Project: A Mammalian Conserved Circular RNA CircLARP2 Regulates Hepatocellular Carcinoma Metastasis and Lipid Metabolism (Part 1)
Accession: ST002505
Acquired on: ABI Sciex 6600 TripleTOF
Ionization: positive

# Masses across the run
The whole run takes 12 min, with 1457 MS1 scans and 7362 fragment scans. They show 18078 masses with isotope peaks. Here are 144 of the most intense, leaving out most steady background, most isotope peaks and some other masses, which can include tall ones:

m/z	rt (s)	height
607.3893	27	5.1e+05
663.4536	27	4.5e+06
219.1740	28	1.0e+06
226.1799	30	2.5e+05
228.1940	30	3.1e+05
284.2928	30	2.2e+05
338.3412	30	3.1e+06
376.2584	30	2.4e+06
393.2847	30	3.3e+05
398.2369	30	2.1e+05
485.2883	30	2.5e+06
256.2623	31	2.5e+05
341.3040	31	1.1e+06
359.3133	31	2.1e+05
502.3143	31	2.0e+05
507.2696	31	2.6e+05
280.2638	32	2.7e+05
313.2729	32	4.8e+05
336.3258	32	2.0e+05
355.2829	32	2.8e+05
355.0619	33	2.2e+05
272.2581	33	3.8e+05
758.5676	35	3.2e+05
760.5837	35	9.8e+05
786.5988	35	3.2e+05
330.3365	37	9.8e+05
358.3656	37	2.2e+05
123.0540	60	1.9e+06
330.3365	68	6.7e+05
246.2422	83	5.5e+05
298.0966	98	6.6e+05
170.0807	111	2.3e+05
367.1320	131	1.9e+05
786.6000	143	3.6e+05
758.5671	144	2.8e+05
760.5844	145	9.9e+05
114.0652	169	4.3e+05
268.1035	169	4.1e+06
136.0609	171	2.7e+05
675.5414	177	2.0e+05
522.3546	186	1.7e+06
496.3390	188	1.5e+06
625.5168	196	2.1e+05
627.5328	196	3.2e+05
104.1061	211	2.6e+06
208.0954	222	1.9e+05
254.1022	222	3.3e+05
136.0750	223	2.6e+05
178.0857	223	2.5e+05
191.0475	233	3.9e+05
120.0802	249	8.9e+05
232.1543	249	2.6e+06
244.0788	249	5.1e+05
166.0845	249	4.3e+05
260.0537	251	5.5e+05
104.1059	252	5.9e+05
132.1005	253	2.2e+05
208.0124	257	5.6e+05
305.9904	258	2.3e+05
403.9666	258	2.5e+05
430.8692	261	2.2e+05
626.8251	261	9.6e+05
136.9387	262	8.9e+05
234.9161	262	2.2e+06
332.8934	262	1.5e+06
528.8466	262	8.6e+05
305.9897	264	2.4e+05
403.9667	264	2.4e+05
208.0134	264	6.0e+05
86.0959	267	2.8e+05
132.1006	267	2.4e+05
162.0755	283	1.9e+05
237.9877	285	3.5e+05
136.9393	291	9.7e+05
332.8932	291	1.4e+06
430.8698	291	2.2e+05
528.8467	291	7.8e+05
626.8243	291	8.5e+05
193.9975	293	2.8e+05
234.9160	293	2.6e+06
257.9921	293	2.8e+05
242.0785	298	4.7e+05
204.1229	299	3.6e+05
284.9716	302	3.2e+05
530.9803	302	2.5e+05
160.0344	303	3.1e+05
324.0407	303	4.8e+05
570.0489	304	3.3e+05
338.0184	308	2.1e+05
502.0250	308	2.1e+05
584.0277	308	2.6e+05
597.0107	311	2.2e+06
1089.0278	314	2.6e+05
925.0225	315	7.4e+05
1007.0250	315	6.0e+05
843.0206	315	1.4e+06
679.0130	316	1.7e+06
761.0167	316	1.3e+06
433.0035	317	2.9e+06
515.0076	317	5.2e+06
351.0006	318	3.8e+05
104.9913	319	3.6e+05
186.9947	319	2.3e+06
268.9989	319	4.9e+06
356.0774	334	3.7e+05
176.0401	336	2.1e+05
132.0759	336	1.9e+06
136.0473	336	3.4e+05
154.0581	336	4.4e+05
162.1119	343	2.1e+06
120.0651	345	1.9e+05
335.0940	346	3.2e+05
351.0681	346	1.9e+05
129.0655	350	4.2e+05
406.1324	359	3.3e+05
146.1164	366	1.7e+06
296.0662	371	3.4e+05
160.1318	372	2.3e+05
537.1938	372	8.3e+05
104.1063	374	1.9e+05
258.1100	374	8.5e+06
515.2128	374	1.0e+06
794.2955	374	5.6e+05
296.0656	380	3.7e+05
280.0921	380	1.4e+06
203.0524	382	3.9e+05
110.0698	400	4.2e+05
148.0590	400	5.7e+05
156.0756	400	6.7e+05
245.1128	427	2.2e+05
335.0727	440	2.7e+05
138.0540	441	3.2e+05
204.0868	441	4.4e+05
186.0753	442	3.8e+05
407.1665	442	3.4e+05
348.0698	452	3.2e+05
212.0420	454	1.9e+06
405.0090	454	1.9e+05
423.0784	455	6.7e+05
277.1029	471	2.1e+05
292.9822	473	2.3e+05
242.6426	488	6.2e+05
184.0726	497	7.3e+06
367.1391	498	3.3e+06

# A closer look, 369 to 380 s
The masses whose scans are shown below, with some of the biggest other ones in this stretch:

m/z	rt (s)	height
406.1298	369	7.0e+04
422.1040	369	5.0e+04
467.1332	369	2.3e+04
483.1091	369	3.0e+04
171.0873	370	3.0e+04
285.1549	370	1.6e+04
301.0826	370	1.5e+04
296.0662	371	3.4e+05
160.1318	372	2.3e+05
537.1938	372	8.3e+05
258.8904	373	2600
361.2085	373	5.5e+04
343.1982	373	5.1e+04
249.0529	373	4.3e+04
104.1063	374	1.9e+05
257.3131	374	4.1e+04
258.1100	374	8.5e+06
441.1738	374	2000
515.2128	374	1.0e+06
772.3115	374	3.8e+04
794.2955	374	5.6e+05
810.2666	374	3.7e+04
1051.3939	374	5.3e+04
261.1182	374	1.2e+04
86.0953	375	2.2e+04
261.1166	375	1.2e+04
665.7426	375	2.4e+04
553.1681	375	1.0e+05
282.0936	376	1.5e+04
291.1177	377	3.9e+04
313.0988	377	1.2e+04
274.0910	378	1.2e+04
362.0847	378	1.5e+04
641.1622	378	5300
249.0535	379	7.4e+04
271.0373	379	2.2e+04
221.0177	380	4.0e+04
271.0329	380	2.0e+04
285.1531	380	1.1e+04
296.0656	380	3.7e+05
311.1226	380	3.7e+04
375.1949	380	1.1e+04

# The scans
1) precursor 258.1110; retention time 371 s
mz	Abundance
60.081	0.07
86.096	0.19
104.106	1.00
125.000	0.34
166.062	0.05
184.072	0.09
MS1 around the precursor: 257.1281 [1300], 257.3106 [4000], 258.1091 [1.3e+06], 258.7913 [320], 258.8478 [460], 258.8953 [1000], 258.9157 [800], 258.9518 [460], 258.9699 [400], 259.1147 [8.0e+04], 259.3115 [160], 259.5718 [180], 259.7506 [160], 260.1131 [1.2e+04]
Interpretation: Neutral formula C8H20NO6P ([M+H]+); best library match Glycero-3-phosphocholine, SMILES C[N+](C)(C)CCOP(=O)([O-])OCC(O)CO. Stereochemistry is not determined. (Lipids and lipid-like molecules / Glycerophospholipids).
Annotated peaks: 184.072 = C5H15NO4P+ (loss of C3H6O2); 166.062 = C5H13NO3P+ (loss of C3H8O3); 125.000 = C2H6O4P+ (loss of C6H15NO2); 104.106 = C5H14NO+ (loss of C3H7O5P); 86.096 = C5H12N+ (loss of C3H9O6P); 60.081 = C3H10N+ (loss of C5H11O6P)

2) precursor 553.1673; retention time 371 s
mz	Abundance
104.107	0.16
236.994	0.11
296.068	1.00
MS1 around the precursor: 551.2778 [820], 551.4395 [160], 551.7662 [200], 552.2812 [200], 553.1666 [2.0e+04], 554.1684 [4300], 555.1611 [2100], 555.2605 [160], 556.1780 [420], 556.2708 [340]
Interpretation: Appears at about the same time as scan 1, and together they fit one molecule, C8H20NO6P, as [M+H]+ there and [2M+K]+ here. That would make the ion C16H40KN2O12P2+.
Annotated peaks: 104.107 = C5H14NO+

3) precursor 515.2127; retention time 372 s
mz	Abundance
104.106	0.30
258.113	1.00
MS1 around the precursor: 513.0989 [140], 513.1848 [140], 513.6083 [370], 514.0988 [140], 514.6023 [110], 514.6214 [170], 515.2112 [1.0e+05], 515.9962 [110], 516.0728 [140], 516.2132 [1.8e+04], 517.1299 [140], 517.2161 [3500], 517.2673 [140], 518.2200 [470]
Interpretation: Appears at about the same time as scan 1, and the two masses fit one molecule, C8H20NO6P, as [M+H]+ there and [2M+H]+ here. The ion is then C16H41N2O12P2+.
Annotated peaks: 104.106 = C5H14NO+

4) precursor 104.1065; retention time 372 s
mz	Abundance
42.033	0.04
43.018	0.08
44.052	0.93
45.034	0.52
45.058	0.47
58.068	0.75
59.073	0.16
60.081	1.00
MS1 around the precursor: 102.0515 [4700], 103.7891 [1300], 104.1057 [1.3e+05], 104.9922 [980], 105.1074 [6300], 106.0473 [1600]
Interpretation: Comes out with scan 1, whose fragments include this mass, so it may be a piece formed before the scan. Going by this scan only: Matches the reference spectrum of Choline. Formula C5H14NO, ion [M]+, structure C[N+](C)(C)CCO. Class: Organic nitrogen compounds / Organonitrogen compounds.
Annotated peaks: 60.081 = C3H10N+ protonated trimethylamine; 45.034 = C2H5O+ (loss of C3H9N); 43.018 = C2H3O+; 42.033 = C2H4N+

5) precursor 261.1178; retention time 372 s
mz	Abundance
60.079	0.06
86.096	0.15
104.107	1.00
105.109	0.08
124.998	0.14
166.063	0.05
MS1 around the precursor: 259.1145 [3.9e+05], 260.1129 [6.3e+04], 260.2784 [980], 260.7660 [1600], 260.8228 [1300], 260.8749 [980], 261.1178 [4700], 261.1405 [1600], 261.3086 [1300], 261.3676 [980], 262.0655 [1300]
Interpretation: Fragments with one fitting formula: 104.107 C5H14NO+. Often a marker: 104.107 (choline); isomers are possible. No formula scored well. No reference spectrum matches. The spectrum may be mixed.

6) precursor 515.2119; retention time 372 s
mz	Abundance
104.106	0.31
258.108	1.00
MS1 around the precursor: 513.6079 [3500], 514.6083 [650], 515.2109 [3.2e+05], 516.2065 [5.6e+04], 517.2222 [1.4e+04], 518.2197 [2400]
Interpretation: Comes out with scan 1, and together they fit one molecule, C8H20NO6P, as [M+H]+ there and [2M+H]+ here. The ion is then C16H41N2O12P2+.
Annotated peaks: 258.108 = C8H21NO6P+; 104.106 = C5H14NO+

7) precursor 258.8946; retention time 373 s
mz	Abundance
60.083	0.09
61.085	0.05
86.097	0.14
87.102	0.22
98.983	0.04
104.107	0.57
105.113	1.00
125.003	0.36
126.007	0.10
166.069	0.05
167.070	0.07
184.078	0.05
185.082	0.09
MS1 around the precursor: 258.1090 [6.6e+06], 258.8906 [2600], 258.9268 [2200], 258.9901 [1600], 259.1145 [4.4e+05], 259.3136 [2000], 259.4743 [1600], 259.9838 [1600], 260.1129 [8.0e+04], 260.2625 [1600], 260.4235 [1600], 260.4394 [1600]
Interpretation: No formula scored well. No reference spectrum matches.

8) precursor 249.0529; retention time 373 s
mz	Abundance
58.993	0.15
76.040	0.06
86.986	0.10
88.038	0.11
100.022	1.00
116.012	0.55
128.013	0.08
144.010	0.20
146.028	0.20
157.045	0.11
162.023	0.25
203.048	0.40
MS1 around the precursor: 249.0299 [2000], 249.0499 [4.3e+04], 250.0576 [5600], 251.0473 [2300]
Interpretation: Likely formula C8H12N2O5S ([M+H]+, ion C8H13N2O5S+). (p = 0.98). Likely class: Carboxylic acids and derivatives.
Structure candidates for C8H12N2O5S [M+H]+, most likely first: CC1(C(=O)O)NC(C(=O)NCC(=O)O)CS1 (in silico) 0.17; O=C(O)CNC(=O)C1CSCC(C(=O)O)N1 (in silico) 0.03; not listed 0.80
Annotated peaks: 203.048 = C7H11N2O3S+ (loss of CH2O2); 162.023 = C5H8NO3S+ (loss of C3H5NO2); 146.028 = C5H8NO2S+ (loss of C3H5NO3); 144.010 = C5H6NO2S+ (loss of C3H7NO3); 100.022 = C4H6NS+ (loss of C4H7NO5); 88.038 = C3H6NO2+ (loss of C5H7NO3S); 76.040 = C2H6NO2+ (loss of C6H7NO3S)

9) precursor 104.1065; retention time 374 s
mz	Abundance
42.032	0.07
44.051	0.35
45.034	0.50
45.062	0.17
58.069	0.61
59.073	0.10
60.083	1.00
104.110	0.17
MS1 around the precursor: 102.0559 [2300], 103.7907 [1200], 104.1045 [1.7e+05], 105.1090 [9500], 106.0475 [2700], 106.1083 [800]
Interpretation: Elutes with scan 1, which has this ion among its fragments, so it may be a piece broken off in the ion source. Going by this scan only: Ion formula C5H14NO+; adduct and structure open. Possibly formed in the source. Much of the strong signal is not assigned to this ion.

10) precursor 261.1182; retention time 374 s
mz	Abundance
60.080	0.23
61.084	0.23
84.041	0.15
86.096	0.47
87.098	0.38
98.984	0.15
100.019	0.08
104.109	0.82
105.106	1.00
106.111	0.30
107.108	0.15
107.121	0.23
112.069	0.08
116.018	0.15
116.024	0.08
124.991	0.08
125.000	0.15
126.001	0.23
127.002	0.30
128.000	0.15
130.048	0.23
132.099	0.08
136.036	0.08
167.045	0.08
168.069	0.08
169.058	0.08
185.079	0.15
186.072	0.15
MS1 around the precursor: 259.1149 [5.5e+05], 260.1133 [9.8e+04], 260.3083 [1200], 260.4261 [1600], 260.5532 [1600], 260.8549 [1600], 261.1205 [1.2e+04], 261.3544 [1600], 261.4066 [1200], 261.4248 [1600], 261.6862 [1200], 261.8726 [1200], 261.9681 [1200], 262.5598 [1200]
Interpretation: Fragments with one fitting formula: 86.096 C5H12N+, 60.080 C3H10N+. No formula scored well. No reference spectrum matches. The spectrum may be mixed.

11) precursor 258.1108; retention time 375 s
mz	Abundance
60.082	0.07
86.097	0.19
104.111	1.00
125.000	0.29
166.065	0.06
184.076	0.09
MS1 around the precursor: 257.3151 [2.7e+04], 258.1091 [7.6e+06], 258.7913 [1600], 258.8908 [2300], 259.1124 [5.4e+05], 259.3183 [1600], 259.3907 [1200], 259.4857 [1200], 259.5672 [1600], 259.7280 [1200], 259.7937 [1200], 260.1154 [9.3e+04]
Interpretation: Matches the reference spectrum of Glycero-3-phosphocholine. Formula C8H20NO6P, ion [M+H]+, structure C[N+](C)(C)CCOP(=O)([O-])OCC(O)CO. Belongs to Glycerophospholipids.
Annotated peaks: 125.000 = C2H6O4P+ (loss of C6H15NO2); 86.097 = C5H12N+ (loss of C3H9O6P); 60.082 = C3H10N+ (loss of C5H11O6P)

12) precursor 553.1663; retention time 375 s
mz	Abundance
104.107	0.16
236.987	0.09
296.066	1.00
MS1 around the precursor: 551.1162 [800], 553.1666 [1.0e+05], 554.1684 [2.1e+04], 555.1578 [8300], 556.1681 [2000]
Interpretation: Comes out with scan 1, and the two masses fit one molecule, C8H20NO6P, as [M+H]+ there and [2M+K]+ here. That would make the ion C16H40KN2O12P2+.
Annotated peaks: 104.107 = C5H14NO+

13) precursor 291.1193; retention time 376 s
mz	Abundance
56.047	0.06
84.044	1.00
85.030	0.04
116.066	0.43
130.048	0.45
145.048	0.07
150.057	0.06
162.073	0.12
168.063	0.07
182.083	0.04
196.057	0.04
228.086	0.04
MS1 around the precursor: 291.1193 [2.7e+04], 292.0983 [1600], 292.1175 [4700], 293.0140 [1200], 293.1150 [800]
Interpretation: Ion formula C11H19N2O7+; adduct and structure open. A better scan would help confirm this.

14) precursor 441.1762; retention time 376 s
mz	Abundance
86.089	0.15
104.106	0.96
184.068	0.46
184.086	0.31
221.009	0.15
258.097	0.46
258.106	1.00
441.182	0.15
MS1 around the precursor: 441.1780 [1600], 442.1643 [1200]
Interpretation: Fragments with one fitting formula: 104.106 C5H14NO+. Often a marker: 104.106 (choline); isomers are possible. Tentative formulas, best first: C22H25N4O6+ 0.18. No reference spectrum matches.

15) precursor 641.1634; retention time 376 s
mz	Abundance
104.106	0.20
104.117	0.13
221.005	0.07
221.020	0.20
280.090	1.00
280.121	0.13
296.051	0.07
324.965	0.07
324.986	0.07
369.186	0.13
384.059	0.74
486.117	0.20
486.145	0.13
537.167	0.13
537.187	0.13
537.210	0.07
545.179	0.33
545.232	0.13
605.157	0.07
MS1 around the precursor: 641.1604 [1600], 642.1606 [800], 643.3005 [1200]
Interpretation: Fragments with one fitting formula: 104.117 C4H14N3+, 104.106 C5H14NO+. Often a marker: 104.106 (choline); isomers are possible. No formula scored well. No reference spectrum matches.

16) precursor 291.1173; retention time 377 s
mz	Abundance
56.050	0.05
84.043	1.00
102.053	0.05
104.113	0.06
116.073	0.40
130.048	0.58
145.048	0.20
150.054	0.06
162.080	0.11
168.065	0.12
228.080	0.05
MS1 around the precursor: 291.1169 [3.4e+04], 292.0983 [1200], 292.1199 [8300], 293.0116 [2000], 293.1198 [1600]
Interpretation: Likely formula C11H18N2O7 ([M+H]+, ion C11H19N2O7+). (p = 0.93). Likely class: Carboxylic acids and derivatives. A better scan would help confirm this.
Structure candidates for C11H18N2O7 [M+H]+, most likely first: COC(=O)CCC(NC(=O)CCC(N)C(=O)O)C(=O)O (in silico) 0.20; not listed 0.80
Annotated peaks: 168.065 = C8H10NO3+ (loss of C3H9NO4); 150.054 = C8H8NO2+; 84.043 = C4H6NO+; 56.050 = C3H6N+

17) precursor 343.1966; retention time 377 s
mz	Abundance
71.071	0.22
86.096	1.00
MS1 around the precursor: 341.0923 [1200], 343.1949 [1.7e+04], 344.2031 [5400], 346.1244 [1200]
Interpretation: Fragments with one fitting formula: 86.096 C5H12N+. Often a marker: 86.096 (leucine or isoleucine immonium); isomers are possible. Tentative formulas, best first: C15H27N4O5+ 0.22. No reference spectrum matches.

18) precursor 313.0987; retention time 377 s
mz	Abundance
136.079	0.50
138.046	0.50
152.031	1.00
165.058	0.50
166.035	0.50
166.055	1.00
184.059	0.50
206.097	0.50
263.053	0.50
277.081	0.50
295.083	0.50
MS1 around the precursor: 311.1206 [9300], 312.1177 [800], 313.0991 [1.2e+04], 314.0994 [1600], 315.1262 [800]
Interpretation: Appears at about the same time as scan 16, and together they fit one molecule, C11H18N2O7, as [M+H]+ there and [M+Na]+ here. That would make the ion C11H18N2NaO7+.

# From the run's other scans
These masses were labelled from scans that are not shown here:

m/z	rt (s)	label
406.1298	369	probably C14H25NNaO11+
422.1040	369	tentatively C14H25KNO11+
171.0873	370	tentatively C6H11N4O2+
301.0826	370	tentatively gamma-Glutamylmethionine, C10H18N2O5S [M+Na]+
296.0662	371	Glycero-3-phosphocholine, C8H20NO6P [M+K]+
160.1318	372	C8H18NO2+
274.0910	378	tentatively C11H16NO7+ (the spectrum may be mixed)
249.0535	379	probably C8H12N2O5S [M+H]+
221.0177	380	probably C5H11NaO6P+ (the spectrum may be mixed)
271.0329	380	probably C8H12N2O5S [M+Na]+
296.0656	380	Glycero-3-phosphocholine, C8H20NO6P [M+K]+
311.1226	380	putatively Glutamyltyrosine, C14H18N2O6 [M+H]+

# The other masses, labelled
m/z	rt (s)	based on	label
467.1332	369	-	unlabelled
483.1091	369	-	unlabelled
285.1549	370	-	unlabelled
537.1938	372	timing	probably [2M+Na]+ of the molecule that gives 258.1100 (putatively Glycero-3-phosphocholine)
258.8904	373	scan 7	unlabelled
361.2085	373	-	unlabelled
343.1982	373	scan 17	unlabelled
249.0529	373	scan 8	probably C8H12N2O5S [M+H]+
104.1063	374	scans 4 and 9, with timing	putatively Choline, C5H14NO [M]+, though it may just be an in-source fragment of the molecule that gives 258.1100 (putatively Glycero-3-phosphocholine)
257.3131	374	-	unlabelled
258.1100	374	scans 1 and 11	putatively Glycero-3-phosphocholine, C8H20NO6P [M+H]+
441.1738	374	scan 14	unlabelled
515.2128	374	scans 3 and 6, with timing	probably [2M+H]+ of the molecule that gives 258.1100 (putatively Glycero-3-phosphocholine)
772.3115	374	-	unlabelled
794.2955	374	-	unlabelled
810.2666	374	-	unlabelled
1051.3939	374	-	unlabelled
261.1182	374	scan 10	unlabelled
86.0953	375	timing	probably an in-source fragment of the molecule that gives 258.1100 (putatively Glycero-3-phosphocholine)
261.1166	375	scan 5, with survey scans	probably an isotope peak of 258.1100
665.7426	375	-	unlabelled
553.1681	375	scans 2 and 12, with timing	probably [2M+K]+ of the molecule that gives 258.1100 (putatively Glycero-3-phosphocholine)
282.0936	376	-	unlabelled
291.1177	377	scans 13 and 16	probably C11H18N2O7 [M+H]+
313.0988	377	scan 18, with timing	probably [M+Na]+ of the molecule that gives 291.1177 (C11H18N2O7)
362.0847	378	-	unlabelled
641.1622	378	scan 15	unlabelled
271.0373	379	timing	probably [M+Na]+ of the molecule that gives 249.0535 (C8H12N2O5S)
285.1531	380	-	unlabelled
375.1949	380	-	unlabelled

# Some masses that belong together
- At 374 s, 5 masses probably come from one molecule, putatively Glycero-3-phosphocholine (C8H20NO6P): 258.1100 [M+H]+, 515.2128 [2M+H]+, 537.1938 [2M+Na]+, 553.1681 [2M+K]+ and 86.0953 fragment.
- At 377 s, 2 masses probably come from one molecule, C11H18N2O7: 291.1177 [M+H]+ and 313.0988 [M+Na]+.
- At 379 s, 2 masses probably come from one molecule, C8H12N2O5S: 249.0535 [M+H]+ and 271.0373 [M+Na]+.